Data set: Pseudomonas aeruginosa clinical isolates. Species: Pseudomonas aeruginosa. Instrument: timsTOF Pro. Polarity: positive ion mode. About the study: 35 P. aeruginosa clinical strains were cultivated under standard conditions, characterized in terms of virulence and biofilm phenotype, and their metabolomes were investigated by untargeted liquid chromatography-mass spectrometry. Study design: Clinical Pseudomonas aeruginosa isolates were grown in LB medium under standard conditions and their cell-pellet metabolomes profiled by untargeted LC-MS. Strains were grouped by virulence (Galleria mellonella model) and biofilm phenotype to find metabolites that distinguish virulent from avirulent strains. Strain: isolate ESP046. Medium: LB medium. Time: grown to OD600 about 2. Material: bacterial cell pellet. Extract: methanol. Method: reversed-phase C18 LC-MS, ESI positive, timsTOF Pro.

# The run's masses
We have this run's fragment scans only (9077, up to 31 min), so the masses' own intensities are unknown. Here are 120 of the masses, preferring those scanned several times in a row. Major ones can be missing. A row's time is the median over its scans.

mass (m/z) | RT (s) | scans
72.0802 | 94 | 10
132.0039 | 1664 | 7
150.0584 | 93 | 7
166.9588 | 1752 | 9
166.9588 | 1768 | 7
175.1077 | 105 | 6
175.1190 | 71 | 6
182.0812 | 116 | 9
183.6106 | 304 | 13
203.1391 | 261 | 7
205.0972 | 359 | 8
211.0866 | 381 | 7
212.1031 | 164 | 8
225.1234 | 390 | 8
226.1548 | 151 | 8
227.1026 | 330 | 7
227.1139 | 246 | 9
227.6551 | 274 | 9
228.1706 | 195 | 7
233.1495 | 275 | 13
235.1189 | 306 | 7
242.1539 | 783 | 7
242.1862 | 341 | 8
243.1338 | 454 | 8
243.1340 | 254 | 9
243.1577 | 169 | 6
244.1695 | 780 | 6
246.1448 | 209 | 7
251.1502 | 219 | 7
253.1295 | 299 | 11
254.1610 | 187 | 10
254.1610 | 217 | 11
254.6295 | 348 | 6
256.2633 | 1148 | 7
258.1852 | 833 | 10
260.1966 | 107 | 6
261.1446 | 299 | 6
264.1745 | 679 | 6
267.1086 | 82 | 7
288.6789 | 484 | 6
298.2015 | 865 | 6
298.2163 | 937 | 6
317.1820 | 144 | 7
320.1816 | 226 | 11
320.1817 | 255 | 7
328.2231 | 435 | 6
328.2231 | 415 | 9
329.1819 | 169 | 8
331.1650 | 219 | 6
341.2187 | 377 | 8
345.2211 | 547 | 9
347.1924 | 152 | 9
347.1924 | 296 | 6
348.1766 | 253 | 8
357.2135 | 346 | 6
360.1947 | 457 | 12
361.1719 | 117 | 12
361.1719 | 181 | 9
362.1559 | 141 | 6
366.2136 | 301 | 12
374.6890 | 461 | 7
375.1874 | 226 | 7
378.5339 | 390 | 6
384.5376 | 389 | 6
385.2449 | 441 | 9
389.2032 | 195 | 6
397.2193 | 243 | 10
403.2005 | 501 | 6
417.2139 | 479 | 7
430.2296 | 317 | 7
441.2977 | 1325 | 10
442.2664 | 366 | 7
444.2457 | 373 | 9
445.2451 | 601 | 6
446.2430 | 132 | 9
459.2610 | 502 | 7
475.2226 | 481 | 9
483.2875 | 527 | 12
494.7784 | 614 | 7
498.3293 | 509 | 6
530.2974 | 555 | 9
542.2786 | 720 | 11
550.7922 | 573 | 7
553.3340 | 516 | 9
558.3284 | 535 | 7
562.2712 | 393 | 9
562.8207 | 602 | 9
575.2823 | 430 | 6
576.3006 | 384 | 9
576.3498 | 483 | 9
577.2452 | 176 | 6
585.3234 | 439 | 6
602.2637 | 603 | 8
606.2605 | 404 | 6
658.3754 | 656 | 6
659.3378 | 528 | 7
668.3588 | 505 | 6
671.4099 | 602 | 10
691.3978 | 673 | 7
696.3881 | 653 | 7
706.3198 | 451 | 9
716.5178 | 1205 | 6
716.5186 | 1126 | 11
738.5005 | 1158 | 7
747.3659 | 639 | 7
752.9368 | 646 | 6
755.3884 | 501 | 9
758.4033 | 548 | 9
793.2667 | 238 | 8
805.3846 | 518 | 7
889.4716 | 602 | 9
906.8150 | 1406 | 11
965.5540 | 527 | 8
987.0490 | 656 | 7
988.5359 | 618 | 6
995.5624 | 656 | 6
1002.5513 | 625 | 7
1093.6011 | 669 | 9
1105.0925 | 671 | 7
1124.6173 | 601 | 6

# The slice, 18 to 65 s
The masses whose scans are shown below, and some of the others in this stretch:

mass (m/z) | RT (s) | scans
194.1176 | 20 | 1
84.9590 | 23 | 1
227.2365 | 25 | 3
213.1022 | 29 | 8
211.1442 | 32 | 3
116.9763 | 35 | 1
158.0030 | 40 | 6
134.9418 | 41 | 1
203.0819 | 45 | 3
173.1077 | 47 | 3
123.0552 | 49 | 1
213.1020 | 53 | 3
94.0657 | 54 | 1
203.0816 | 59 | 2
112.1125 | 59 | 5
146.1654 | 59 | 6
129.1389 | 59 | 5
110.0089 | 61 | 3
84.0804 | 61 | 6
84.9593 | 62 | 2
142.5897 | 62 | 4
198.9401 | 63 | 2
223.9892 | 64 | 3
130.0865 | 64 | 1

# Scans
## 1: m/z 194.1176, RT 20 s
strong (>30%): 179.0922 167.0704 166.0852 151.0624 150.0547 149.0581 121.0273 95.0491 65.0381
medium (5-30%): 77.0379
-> Composition C11H16NO2+; not identified further. This scan alone may not settle the call.

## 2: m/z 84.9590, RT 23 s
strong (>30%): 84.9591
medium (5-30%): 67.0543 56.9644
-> Reads as inorganic or metal-containing ion.

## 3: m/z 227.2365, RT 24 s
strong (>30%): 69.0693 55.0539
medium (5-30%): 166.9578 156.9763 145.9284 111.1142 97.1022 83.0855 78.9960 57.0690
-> Ion C15H31O+, likely [M+H]+ of C15H30O; structure open. This scan alone may not settle the call.
Assigned peaks:
  55.0539 C4H7+
  57.0690 C4H9+
  69.0693 C5H9+
  83.0855 C6H11+
  97.1022 C7H13+

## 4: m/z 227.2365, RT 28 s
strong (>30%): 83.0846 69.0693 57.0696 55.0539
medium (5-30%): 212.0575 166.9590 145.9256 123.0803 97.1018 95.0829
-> Composition C15H31O+; not identified further.
Assigned peaks:
  55.0539 C4H7+
  57.0696 C4H9+
  69.0693 C5H9+
  83.0846 C6H11+
  97.1018 C7H13+

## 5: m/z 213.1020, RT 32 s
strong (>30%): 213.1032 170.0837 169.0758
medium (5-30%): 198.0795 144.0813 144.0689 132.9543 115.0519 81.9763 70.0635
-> Ion C13H13N2O+, likely [M+H]+ of C13H12N2O; structure open.
Ranked candidates for C13H12N2O [M+H]+:
  Harmine, COc1ccc2c(c1)[nH]c1c(C)nccc12 (0.39)
  6-Methoxyharman, COc1ccc2[nH]c3c(C)nccc3c2c1 (0.12)
  7-methoxy-1-methyl-2H-pyrido[3,4-b]indole, COc1ccc2c3cc[nH]c(C)c-3nc2c1 (0.04)
  other (0.45)
Assigned peaks:
  144.0689 C9H8N2+•
  144.0813 C10H10N+
  169.0758 C11H9N2+
  170.0837 C11H10N2+•
  198.0795 C12H10N2O+•
  213.1032 C13H13N2O+ precursor

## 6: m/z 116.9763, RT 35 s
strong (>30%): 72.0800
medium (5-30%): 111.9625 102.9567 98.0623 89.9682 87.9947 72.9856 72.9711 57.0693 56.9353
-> Neutral losses: CO2 to 72.9856.

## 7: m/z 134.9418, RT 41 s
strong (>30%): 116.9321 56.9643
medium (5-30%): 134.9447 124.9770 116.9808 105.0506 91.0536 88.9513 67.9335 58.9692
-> Reads as inorganic or metal-containing ion.

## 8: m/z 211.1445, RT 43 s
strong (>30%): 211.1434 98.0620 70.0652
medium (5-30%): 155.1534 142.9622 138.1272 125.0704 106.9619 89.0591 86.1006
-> [M+H]+ of C11H18N2O2; probably Cyclo(proline-leucine), CC(C)CC1NC(=O)C2CCCN2C1=O or a near isomer.

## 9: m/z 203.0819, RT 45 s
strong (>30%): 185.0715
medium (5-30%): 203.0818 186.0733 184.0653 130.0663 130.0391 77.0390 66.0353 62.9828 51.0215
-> Tentatively Vasicinone, O=c1c2ccccc2nc2n1CCC2O (C11H10N2O2, [M+H]+).
Ranked candidates for C11H10N2O2 [M+H]+:
  Vasicinone, O=c1c2ccccc2nc2n1CCC2O (0.58)
  other (0.42)
Assigned peaks:
  77.0390 C6H5+
  185.0715 C11H9N2O+
  203.0818 C11H11N2O2+ precursor

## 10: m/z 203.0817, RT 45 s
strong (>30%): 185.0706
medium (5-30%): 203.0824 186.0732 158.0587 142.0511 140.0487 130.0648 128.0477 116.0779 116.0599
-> Tentatively Vasicinone, O=c1c2ccccc2nc2n1CCC2O (C11H10N2O2, [M+H]+). Class: Diazanaphthalenes.
Ranked candidates for C11H10N2O2 [M+H]+:
  Vasicinone, O=c1c2ccccc2nc2n1CCC2O (0.58)
  other (0.42)
Assigned peaks:
  130.0648 C9H8N+
  140.0487 C10H6N+
  185.0706 C11H9N2O+
  203.0824 C11H11N2O2+ precursor

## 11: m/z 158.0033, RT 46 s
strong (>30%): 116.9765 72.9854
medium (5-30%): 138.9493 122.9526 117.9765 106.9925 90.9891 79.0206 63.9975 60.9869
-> Reads as inorganic or metal-containing ion.

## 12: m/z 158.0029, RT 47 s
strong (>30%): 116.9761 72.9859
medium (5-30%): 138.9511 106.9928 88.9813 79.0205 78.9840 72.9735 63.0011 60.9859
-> Reads as inorganic or metal-containing ion.

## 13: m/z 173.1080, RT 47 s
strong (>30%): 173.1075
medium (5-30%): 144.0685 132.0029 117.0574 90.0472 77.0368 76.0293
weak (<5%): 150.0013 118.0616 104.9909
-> Best ion formula, uncertain: C11H13N2+. This scan alone may not settle the call.

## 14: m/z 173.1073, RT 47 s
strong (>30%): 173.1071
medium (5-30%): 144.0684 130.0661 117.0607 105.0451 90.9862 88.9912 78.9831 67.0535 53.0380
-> Composition C11H13N2+; not identified further.

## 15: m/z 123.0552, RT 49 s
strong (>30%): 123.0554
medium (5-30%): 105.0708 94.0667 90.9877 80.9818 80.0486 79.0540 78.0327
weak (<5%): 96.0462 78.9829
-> Composition C6H7N2O+; not identified further. This scan alone may not settle the call.

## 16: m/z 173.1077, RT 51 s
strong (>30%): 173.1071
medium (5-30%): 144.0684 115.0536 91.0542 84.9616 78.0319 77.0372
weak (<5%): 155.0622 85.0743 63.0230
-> Best ion formula, uncertain: C11H13N2+.

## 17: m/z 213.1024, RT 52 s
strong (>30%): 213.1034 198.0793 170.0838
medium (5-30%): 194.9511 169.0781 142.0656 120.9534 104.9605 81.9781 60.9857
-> Ion C13H13N2O+, likely [M+H]+ of C13H12N2O; structure open.

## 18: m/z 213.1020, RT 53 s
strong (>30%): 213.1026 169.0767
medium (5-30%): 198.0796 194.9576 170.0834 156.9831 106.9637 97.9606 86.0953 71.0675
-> Tentatively Harmine, COc1ccc2c(c1)[nH]c1c(C)nccc12 or a related isomer (C13H12N2O, [M+H]+).
Ranked candidates for C13H12N2O [M+H]+:
  Harmine, COc1ccc2c(c1)[nH]c1c(C)nccc12 (0.39)
  6-Methoxyharman, COc1ccc2[nH]c3c(C)nccc3c2c1 (0.10)
  other (0.51)
Assigned peaks:
  169.0767 C11H9N2+
  170.0834 C11H10N2+•
  198.0796 C12H10N2O+•
  213.1026 C13H13N2O+ precursor

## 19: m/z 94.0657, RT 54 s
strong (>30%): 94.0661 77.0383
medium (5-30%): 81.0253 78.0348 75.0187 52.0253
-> Neutral losses: NH3 to 77.0383. Low-mass fragments fit 77.0383 C6H5+.

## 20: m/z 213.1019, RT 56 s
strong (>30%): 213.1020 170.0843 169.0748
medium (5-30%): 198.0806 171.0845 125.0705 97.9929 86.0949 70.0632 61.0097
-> Ion C13H13N2O+, likely [M+H]+ of C13H12N2O; structure open.

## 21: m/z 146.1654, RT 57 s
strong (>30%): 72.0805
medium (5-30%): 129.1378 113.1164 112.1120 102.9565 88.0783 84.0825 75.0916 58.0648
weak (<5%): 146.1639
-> C7H19N3, seen as [M+H]+. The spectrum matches spermidine, NCCCCNCCCN (MSI level 2). Compound class: Organic nitrogen compounds > Organonitrogen compounds.
Assigned peaks:
  58.0648 C3H8N+
  72.0805 C4H10N+ (*CCCCN)
  75.0916 C3H11N2+
  129.1378 C7H17N2+
  146.1639 C7H20N3+ precursor

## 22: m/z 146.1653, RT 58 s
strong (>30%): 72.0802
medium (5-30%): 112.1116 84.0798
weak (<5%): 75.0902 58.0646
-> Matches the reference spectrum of spermidine. Formula C7H19N3, ion [M+H]+, structure N(CCCN)CCCCN. Compound class: Organonitrogen compounds.
Assigned peaks:
  58.0646 C3H8N+
  72.0802 C4H10N+ (*CCCCN)

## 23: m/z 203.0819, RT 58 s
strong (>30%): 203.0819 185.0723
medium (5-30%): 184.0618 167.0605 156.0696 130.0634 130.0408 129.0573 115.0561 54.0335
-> Tentatively Vasicinone, O=c1c2ccccc2nc2n1CCC2O (C11H10N2O2, [M+H]+).

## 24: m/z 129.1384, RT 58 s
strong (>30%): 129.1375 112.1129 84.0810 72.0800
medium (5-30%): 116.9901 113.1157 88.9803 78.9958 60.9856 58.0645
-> Appears at about the same time as scan 21, and together they fit one molecule, C7H19N3, as [M+H]+ there and [M+H-NH3]+ here. The ion is then C7H17N2+.
Assigned peaks:
  58.0645 C3H8N+
  72.0800 C4H10N+
  84.0810 C5H10N+
  112.1129 C7H14N+
  129.1375 C7H17N2+ precursor

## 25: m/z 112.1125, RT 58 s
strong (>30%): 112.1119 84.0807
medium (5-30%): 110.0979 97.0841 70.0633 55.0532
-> Composition C7H14N+; not identified further. This scan alone may not settle the call.
Assigned peaks:
  84.0807 C5H10N+
  112.1119 C7H14N+ precursor

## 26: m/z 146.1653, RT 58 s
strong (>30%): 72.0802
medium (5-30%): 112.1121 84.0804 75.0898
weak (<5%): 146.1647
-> [M+H]+, C7H19N3, C(CN)CCNCCCN, spermidine [level 2]. Class: Organic nitrogen compounds > Organonitrogen compounds.
Assigned peaks:
  72.0802 C4H10N+ (*CCCCN)
  146.1647 C7H20N3+ precursor

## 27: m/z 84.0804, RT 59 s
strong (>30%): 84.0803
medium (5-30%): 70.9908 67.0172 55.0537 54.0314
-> Composition C5H10N+; not identified further. This scan alone may not settle the call.

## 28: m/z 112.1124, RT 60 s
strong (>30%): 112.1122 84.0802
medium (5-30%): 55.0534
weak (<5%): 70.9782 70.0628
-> Composition C7H14N+; not identified further. This scan alone may not settle the call.
Assigned peaks:
  55.0534 C4H7+
  84.0802 C5H10N+
  112.1122 C7H14N+ precursor

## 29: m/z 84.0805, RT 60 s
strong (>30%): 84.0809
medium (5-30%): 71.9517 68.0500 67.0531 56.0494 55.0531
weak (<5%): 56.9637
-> Ion C5H10N+, likely [M+H]+ of C5H9N; structure open. This scan alone may not settle the call.
Ranked candidates for C5H9N [M+H]+:
  Pentanenitrile, CCCCC#N (0.19)
  1-Piperideine, C1=NCCCC1 (0.09)
  2,3-dimethylcycloprop-2-en-1-amine, CC1=C(C)C1N (0.03)
  other (0.69)
Assigned peaks:
  56.0494 C3H6N+
  68.0500 C4H6N+
  84.0809 C5H10N+ precursor

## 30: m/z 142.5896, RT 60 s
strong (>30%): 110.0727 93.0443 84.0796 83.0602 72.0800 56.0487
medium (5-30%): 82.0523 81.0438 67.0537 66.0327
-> Unknown.

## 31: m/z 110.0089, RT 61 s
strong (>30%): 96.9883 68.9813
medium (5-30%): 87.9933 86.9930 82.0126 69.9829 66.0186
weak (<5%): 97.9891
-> Likely magnesium adduct ion: MgC3H4NO2+.

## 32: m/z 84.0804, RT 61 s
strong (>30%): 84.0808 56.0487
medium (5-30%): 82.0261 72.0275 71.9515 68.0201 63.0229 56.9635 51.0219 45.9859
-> Composition C5H10N+; not identified further. This scan alone may not settle the call.

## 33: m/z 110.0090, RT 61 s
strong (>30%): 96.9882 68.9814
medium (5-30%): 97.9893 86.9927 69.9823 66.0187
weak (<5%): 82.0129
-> Likely magnesium adduct ion: MgC3H4NO2+.

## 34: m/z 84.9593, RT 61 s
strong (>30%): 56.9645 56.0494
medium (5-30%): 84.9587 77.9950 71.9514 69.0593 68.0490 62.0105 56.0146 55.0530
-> Neutral losses: CO to 56.9645.

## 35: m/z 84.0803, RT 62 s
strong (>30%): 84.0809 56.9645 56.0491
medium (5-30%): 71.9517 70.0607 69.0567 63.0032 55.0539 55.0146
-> Best ion formula, uncertain: C5H10N+. Possibly formed in the source.

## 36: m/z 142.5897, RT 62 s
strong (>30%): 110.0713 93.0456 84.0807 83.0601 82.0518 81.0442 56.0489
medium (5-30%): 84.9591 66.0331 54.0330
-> Unknown.

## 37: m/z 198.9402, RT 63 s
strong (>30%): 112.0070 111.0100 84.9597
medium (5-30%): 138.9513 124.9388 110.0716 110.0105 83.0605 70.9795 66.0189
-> Neutral losses: C2H2O3 to 124.9388.

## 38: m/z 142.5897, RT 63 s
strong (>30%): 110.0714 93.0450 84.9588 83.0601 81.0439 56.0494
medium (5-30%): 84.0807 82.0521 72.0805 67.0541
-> No confident match or formula.

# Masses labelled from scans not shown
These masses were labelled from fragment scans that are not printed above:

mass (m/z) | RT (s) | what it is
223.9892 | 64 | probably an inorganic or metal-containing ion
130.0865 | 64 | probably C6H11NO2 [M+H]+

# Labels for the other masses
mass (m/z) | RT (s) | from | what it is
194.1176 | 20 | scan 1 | probably C11H16NO2+
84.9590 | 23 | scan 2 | probably an inorganic or metal-containing ion
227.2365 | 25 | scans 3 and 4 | probably C15H30O [M+H]+
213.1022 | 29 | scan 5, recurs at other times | probably C13H12N2O [M+H]+ (perhaps background, or a peak's tail)
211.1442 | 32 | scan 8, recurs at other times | likely Cyclo(proline-leucine) or an isomer, C11H18N2O2 [M+H]+ (perhaps background, or a peak's tail)
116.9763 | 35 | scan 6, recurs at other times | not assigned (perhaps background, or a peak's tail)
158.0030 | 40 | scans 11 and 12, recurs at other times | probably an inorganic or metal-containing ion (perhaps background, or a peak's tail)
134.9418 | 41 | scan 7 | probably an inorganic or metal-containing ion
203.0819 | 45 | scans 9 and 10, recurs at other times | tentatively Vasicinone, C11H10N2O2 [M+H]+ (perhaps background, or a peak's tail)
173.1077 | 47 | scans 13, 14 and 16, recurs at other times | tentatively C11H13N2+ (perhaps background, or a peak's tail)
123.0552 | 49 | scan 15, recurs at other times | probably C6H7N2O+ (perhaps background, or a peak's tail)
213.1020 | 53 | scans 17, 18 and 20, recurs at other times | tentatively Harmine or an isomer, C13H12N2O [M+H]+ (perhaps background, or a peak's tail)
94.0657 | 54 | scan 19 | not assigned
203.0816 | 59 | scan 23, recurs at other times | tentatively Vasicinone, C11H10N2O2 [M+H]+ (perhaps background, or a peak's tail)
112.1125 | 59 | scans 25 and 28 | probably C7H14N+
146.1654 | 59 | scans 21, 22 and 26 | putatively spermidine, C7H19N3 [M+H]+
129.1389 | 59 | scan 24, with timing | probably [M+H-NH3]+ of the molecule that gives 146.1654 (putatively spermidine)
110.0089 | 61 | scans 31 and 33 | probably a magnesium adduct ion
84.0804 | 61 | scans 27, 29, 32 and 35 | probably C5H9N [M+H]+
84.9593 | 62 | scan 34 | not assigned
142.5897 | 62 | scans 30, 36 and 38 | not assigned
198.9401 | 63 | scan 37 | not assigned

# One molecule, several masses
- At 59 s, 2 masses probably come from one molecule, putatively spermidine (C7H19N3): 146.1654 [M+H]+ and 129.1389 [M+H-NH3]+.